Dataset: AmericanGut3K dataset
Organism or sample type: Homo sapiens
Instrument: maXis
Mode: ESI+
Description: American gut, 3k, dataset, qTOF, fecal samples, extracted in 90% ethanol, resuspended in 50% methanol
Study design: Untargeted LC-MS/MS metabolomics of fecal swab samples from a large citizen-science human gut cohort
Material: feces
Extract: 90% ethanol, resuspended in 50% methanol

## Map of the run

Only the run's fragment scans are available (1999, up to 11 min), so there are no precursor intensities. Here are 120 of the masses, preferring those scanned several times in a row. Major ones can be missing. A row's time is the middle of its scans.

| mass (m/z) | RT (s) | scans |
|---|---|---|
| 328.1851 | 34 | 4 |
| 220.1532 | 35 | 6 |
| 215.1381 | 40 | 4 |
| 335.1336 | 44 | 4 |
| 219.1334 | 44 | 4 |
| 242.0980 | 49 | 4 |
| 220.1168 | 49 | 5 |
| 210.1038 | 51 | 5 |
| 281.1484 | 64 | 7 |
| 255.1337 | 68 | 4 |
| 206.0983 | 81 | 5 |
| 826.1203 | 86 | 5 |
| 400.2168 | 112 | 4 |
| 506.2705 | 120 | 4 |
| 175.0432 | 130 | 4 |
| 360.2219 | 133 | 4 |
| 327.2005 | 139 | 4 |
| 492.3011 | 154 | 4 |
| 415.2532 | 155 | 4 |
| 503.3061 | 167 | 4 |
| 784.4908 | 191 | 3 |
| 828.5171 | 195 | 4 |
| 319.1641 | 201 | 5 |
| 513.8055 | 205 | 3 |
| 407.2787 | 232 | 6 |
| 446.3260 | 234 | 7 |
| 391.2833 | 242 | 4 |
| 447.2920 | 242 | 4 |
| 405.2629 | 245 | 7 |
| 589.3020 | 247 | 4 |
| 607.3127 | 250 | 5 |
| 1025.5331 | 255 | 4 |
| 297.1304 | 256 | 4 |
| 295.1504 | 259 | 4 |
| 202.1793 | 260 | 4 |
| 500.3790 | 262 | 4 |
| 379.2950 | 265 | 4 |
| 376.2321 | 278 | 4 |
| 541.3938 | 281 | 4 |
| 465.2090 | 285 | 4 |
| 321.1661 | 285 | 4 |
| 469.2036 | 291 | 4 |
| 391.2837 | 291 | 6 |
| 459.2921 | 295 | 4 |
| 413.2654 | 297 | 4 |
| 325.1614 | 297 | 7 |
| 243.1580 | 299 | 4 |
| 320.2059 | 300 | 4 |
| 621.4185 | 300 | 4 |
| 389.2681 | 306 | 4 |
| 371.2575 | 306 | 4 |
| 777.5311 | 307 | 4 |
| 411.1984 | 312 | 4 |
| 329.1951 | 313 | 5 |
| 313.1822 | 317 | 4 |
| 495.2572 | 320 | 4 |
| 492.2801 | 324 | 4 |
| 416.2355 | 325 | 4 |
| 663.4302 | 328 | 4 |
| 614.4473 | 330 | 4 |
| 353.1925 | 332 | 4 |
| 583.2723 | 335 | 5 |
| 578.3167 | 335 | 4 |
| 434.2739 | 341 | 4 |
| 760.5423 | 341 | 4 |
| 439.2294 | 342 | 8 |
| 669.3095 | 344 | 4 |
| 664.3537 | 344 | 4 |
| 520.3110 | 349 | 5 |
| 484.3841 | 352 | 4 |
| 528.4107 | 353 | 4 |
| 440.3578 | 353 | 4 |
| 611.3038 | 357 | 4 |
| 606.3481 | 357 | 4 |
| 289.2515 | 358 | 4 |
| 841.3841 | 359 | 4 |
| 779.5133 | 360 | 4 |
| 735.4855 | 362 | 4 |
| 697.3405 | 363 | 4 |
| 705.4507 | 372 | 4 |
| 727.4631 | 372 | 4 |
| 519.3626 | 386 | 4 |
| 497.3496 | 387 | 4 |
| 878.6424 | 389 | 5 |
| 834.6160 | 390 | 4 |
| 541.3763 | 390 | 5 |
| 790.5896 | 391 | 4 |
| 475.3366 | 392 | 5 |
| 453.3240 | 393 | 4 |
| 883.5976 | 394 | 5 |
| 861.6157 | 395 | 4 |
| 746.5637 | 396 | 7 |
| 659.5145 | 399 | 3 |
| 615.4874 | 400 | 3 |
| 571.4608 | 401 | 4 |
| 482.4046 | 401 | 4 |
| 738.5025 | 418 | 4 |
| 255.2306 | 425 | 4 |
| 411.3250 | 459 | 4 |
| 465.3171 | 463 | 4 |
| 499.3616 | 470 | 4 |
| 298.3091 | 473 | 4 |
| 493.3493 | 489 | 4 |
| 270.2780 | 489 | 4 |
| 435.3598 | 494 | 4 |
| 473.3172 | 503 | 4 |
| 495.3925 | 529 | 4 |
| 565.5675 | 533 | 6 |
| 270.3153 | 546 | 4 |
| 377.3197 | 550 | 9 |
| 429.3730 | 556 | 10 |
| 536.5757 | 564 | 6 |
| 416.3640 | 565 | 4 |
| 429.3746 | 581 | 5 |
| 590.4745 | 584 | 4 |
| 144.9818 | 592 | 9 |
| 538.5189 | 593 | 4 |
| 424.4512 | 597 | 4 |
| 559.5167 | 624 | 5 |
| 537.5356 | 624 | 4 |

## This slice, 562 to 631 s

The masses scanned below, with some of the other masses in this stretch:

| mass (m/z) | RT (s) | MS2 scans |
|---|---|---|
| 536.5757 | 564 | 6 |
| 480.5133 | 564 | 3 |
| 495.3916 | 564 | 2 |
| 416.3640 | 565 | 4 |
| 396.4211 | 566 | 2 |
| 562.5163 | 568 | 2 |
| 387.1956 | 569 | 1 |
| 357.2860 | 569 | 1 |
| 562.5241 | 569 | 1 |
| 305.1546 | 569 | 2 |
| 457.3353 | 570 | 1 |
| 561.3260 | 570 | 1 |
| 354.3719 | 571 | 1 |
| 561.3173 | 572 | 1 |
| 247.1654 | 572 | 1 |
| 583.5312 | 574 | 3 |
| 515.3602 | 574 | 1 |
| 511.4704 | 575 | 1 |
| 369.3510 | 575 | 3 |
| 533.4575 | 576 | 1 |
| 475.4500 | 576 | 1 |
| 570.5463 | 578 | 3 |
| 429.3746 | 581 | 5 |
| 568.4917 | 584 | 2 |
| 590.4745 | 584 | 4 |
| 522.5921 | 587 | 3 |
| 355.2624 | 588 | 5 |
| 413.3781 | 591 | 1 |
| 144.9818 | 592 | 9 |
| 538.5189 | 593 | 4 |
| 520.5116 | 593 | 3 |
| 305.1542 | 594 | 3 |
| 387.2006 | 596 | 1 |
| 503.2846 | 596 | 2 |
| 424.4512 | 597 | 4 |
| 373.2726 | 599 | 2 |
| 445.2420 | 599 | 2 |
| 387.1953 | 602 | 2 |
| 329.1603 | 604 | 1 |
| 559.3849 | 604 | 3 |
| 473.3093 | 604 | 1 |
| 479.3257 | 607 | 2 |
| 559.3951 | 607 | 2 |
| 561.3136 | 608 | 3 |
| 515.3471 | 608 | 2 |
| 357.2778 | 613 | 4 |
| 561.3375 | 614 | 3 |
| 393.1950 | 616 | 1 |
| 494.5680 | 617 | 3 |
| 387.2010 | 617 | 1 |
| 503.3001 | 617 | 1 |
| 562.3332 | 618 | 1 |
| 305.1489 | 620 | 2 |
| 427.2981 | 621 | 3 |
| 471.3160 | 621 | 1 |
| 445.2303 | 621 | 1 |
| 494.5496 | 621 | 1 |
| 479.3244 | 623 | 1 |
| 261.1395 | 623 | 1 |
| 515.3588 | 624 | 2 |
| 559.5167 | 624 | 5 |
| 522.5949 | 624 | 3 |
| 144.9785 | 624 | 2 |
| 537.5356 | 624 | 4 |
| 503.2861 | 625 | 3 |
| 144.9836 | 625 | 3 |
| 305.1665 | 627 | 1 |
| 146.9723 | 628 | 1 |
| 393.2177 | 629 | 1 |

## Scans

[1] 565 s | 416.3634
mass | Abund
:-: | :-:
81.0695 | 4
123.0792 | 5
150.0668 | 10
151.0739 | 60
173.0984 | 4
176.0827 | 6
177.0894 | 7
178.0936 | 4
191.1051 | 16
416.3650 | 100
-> Fragments with one fitting formula: 81.0695 C6H9+. Formula candidates: C26H46N3O+ 0.20.

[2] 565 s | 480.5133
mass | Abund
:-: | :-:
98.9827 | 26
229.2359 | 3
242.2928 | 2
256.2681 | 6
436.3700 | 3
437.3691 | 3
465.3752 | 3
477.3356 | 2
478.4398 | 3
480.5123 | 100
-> Tentative composition C32H66NO+. This scan alone may not settle the call.

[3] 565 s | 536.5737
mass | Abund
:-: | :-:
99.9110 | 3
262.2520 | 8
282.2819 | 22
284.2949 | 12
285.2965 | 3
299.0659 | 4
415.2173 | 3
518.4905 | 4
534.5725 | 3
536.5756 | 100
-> Tentative composition C36H74NO+. This scan alone may not settle the call.

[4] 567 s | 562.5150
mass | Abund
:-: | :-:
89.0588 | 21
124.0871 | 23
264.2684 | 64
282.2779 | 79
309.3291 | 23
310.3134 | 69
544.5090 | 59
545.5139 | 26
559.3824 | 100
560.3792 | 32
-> Tentative composition C36H68NO3+. This scan alone may not settle the call.

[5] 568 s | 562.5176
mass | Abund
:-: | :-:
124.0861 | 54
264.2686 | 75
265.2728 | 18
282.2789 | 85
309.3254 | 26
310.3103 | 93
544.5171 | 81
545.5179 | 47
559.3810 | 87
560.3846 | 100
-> The fragments point to ceramide: Cer 18:1;O2/18:2, C36H67NO3, [M+H]+. Double-bond positions are not determined.
Assigned peaks:
- 282.2789 C18H36NO+
- 310.3103 C20H40NO+

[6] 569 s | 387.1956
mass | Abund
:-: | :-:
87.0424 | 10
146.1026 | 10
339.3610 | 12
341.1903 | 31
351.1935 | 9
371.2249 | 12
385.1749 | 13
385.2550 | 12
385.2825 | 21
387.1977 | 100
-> Unassigned.

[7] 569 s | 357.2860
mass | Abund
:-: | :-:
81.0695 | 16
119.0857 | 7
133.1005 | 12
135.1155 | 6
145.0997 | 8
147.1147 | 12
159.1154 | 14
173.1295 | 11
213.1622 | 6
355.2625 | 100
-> Tentative composition C18H37N4O3+. The call may need more than this one scan.

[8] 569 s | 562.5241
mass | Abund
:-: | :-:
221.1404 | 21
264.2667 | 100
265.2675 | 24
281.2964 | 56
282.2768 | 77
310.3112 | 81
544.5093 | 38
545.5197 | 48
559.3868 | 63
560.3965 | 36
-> Neutral losses: H2O to 544.5093.

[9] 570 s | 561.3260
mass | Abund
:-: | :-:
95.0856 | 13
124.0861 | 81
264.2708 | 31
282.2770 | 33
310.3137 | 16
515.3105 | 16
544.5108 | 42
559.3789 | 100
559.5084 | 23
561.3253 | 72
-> Fragments with one fitting formula: 95.0856 C7H11+.

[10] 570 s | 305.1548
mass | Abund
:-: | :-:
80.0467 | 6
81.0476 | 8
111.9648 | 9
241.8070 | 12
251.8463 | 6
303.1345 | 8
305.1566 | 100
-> Tentative composition C16H22ClN4+. This scan alone may not settle the call.

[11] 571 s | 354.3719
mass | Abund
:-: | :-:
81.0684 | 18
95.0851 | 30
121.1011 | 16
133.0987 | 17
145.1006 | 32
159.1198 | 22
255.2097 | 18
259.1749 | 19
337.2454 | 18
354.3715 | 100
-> Tentative composition C23H48NO+. This scan alone may not settle the call.

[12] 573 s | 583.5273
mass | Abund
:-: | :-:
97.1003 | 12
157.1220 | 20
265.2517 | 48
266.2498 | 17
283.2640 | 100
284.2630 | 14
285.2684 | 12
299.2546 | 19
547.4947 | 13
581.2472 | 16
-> Tentative composition C36H71O5+.

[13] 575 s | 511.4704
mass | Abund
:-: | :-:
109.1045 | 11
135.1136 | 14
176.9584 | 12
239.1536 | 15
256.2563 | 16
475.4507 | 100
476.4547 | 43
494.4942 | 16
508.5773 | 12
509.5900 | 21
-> Tentative composition C32H63O4+.

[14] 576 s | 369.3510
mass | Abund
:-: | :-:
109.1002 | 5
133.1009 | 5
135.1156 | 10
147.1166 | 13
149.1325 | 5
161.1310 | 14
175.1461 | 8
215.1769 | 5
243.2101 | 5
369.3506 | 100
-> Ion formula C27H45+; adduct and structure open. Estimated probability 1.00.
Assigned peaks:
- 109.1002 C8H13+
- 133.1009 C10H13+
- 135.1156 C10H15+
- 147.1166 C11H15+
- 149.1325 C11H17+
- 161.1310 C12H17+
- 175.1461 C13H19+
- 215.1769 C16H23+
- 243.2101 C18H27+
- 369.3506 C27H45+ precursor

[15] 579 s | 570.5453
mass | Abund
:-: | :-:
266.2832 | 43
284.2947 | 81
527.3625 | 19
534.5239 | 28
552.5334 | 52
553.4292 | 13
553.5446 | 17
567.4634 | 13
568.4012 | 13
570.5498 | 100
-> Neutral losses: H2O to 552.5334.

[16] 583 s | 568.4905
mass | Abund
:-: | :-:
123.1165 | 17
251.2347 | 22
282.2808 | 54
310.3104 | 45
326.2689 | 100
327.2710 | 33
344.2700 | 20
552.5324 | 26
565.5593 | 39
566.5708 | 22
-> Ion formula C34H66NO5+; adduct and structure open. This scan alone may not settle the call.

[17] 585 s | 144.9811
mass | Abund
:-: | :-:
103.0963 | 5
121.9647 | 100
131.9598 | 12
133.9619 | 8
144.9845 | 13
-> Reads as inorganic or metal-containing ion. Estimated probability 0.80.

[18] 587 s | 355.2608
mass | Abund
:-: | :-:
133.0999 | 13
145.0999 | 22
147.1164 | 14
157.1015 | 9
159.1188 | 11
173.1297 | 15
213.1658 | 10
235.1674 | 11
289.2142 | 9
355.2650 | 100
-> Fragments with one fitting formula: 147.1164 C11H15+, 145.0999 C11H13+, 133.0999 C10H13+.

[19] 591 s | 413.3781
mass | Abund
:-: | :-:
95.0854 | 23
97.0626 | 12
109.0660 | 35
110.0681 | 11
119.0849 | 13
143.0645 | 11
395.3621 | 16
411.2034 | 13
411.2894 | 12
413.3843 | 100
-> Fragments with one fitting formula: 119.0849 C9H11+, 95.0854 C7H11+.

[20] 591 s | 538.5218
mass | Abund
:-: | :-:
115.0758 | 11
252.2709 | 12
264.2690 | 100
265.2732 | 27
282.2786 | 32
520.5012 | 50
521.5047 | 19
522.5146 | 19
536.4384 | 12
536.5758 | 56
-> Level 3: Cer 18:1;O2/16:0 | C34H67NO3 | [M+H]+. Double-bond positions are not determined.
Assigned peaks:
- 282.2786 C18H36NO+

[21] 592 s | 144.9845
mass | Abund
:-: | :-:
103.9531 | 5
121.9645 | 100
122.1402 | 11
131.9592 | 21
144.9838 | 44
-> Likely chromium adduct ion: CrC2H7NO3+. Estimated probability 0.86.

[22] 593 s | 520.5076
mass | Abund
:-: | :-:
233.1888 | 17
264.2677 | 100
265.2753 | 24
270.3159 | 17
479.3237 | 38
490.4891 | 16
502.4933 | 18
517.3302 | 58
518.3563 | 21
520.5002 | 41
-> Tentative composition C34H66NO2+.

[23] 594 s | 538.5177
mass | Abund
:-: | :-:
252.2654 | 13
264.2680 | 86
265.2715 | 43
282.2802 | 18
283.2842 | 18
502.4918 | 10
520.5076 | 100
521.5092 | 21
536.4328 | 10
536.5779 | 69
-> Tentatively the lipid Cer 34:1;O2 (C34H67NO3, [M+H]+). This scan alone may not settle the call. Estimated probability 0.63.
Assigned peaks:
- 252.2654 C17H34N+
- 264.2680 C18H34N+
- 502.4918 C34H64NO+ loss of 2 H2O
- 520.5076 C34H66NO2+ loss of H2O

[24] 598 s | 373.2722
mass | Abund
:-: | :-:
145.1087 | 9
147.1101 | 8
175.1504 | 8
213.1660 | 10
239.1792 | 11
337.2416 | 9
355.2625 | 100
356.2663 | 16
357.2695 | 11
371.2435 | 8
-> Ion C24H37O3+, likely [M+H]+ of C24H36O3; structure open. Estimated probability 0.71. Likely class: Steroids and steroid derivatives.
Assigned peaks:
- 239.1792 C18H23+
- 355.2625 C24H35O2+ loss of H2O

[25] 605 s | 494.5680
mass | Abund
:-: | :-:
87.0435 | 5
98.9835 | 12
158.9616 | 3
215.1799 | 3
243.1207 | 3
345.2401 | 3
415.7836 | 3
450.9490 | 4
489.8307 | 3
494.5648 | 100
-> Tentative composition C34H72N+. This scan alone may not settle the call.

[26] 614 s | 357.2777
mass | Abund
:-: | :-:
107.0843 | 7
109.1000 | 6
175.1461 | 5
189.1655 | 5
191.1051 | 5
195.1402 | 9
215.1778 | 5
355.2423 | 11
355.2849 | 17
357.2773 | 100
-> Ion formula C24H37O2+; adduct and structure open. This scan alone may not settle the call.

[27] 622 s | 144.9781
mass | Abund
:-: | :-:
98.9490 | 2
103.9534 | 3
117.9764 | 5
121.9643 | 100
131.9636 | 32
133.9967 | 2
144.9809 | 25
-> Reads as inorganic or metal-containing ion. Estimated probability 0.80.

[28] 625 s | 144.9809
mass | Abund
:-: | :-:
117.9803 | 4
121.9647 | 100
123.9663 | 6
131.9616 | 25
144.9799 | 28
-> Reads as inorganic or metal-containing ion. Estimated probability 0.80.

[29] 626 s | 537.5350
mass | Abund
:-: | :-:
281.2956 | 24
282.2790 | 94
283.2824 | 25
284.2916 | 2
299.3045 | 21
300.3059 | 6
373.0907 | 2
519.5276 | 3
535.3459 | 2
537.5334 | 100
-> Ion C34H69N2O2+, likely [M+H]+ of C34H68N2O2; structure open. This scan alone may not settle the call. Estimated probability 0.93.
Assigned peaks:
- 282.2790 C18H36NO+
- 299.3045 C18H39N2O+
- 537.5334 C34H69N2O2+ precursor
Possible structures for C34H68N2O2 [M+H]+ (probability):
- 0.45 N-[2-(hexadecanoylamino)ethyl]hexadecanamide, CCCCCCCCCCCCCCCC(=O)NCCNC(=O)CCCCCCCCCCCCCCC
- 0.55 none of these

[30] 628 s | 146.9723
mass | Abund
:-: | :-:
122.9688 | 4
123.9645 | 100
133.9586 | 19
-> Reads as inorganic or metal-containing ion. Estimated probability 0.80.

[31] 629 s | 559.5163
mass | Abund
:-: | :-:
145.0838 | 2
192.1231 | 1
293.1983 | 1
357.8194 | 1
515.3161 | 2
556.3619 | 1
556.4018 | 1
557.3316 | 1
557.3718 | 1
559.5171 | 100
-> Appears at about the same time as scan 29, and together they fit one molecule, C34H68N2O2, as [M+H]+ there and [M+Na]+ here. So this ion is probably C34H68N2NaO2+.

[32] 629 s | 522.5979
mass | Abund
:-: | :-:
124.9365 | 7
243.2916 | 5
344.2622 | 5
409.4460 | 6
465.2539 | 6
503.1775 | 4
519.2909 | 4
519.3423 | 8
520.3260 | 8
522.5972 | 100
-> Tentative composition C36H76N+.

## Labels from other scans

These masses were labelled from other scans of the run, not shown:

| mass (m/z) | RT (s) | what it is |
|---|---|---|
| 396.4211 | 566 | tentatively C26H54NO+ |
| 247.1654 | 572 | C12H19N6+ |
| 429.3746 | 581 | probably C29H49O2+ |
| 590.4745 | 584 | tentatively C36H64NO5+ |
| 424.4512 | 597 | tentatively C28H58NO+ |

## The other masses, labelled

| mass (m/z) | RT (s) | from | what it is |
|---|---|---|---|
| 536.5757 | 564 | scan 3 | tentatively C36H74NO+ |
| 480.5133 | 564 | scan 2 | tentatively C32H66NO+ |
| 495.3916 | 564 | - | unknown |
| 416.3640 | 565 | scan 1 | unknown |
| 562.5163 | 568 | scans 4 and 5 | Cer 18:1;O2/18:2, C36H67NO3 [M+H]+ |
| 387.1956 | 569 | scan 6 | unknown |
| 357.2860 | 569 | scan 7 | tentatively C18H37N4O3+ |
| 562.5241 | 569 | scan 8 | unknown |
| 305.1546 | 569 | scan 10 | tentatively C16H22ClN4+ |
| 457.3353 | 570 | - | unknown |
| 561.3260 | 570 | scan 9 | unknown |
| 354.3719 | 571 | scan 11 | tentatively C23H48NO+ |
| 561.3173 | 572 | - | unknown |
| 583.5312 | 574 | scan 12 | tentatively C36H71O5+ |
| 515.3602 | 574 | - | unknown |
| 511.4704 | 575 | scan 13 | tentatively C32H63O4+ |
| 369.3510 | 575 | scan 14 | C27H45+ |
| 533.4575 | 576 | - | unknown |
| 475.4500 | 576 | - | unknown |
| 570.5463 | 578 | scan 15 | unknown |
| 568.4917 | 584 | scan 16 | probably C34H66NO5+ |
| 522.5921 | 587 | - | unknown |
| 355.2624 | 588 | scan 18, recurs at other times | unknown (perhaps background, or a peak's tail) |
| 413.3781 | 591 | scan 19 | unknown |
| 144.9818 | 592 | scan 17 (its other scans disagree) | probably an inorganic or metal-containing ion |
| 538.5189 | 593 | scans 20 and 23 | Cer 18:1;O2/16:0, C34H67NO3 [M+H]+ |
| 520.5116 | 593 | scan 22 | tentatively C34H66NO2+ |
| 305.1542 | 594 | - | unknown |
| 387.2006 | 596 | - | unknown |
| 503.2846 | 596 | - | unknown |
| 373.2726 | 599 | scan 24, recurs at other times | probably C24H36O3 [M+H]+ (perhaps background, or a peak's tail) |
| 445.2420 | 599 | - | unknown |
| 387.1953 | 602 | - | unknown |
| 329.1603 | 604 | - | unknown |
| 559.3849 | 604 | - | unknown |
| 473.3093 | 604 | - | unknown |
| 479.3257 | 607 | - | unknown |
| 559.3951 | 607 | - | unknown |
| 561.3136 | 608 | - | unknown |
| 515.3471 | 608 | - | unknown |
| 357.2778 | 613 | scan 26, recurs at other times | probably C24H37O2+ (perhaps background, or a peak's tail) |
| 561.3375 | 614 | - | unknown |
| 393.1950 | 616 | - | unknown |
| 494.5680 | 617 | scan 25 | tentatively C34H72N+ |
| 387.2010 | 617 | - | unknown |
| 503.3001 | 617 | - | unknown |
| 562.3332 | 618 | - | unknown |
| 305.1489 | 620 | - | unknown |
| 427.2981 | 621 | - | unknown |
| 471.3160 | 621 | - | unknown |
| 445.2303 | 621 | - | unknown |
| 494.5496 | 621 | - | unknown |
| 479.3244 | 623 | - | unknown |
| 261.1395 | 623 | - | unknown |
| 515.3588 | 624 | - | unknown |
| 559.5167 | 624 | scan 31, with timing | probably [M+Na]+ of the molecule that gives 537.5356 (C34H68N2O2) |
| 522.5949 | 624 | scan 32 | tentatively C36H76N+ |
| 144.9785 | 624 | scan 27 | probably an inorganic or metal-containing ion |
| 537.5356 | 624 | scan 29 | probably C34H68N2O2 [M+H]+ |
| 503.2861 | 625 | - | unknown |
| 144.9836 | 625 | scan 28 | probably an inorganic or metal-containing ion |
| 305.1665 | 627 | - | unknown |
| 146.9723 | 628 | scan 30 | probably an inorganic or metal-containing ion |
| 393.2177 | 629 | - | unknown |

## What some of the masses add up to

- At 624 s, 2 masses probably come from one molecule, C34H68N2O2: 537.5356 [M+H]+ and 559.5167 [M+Na]+.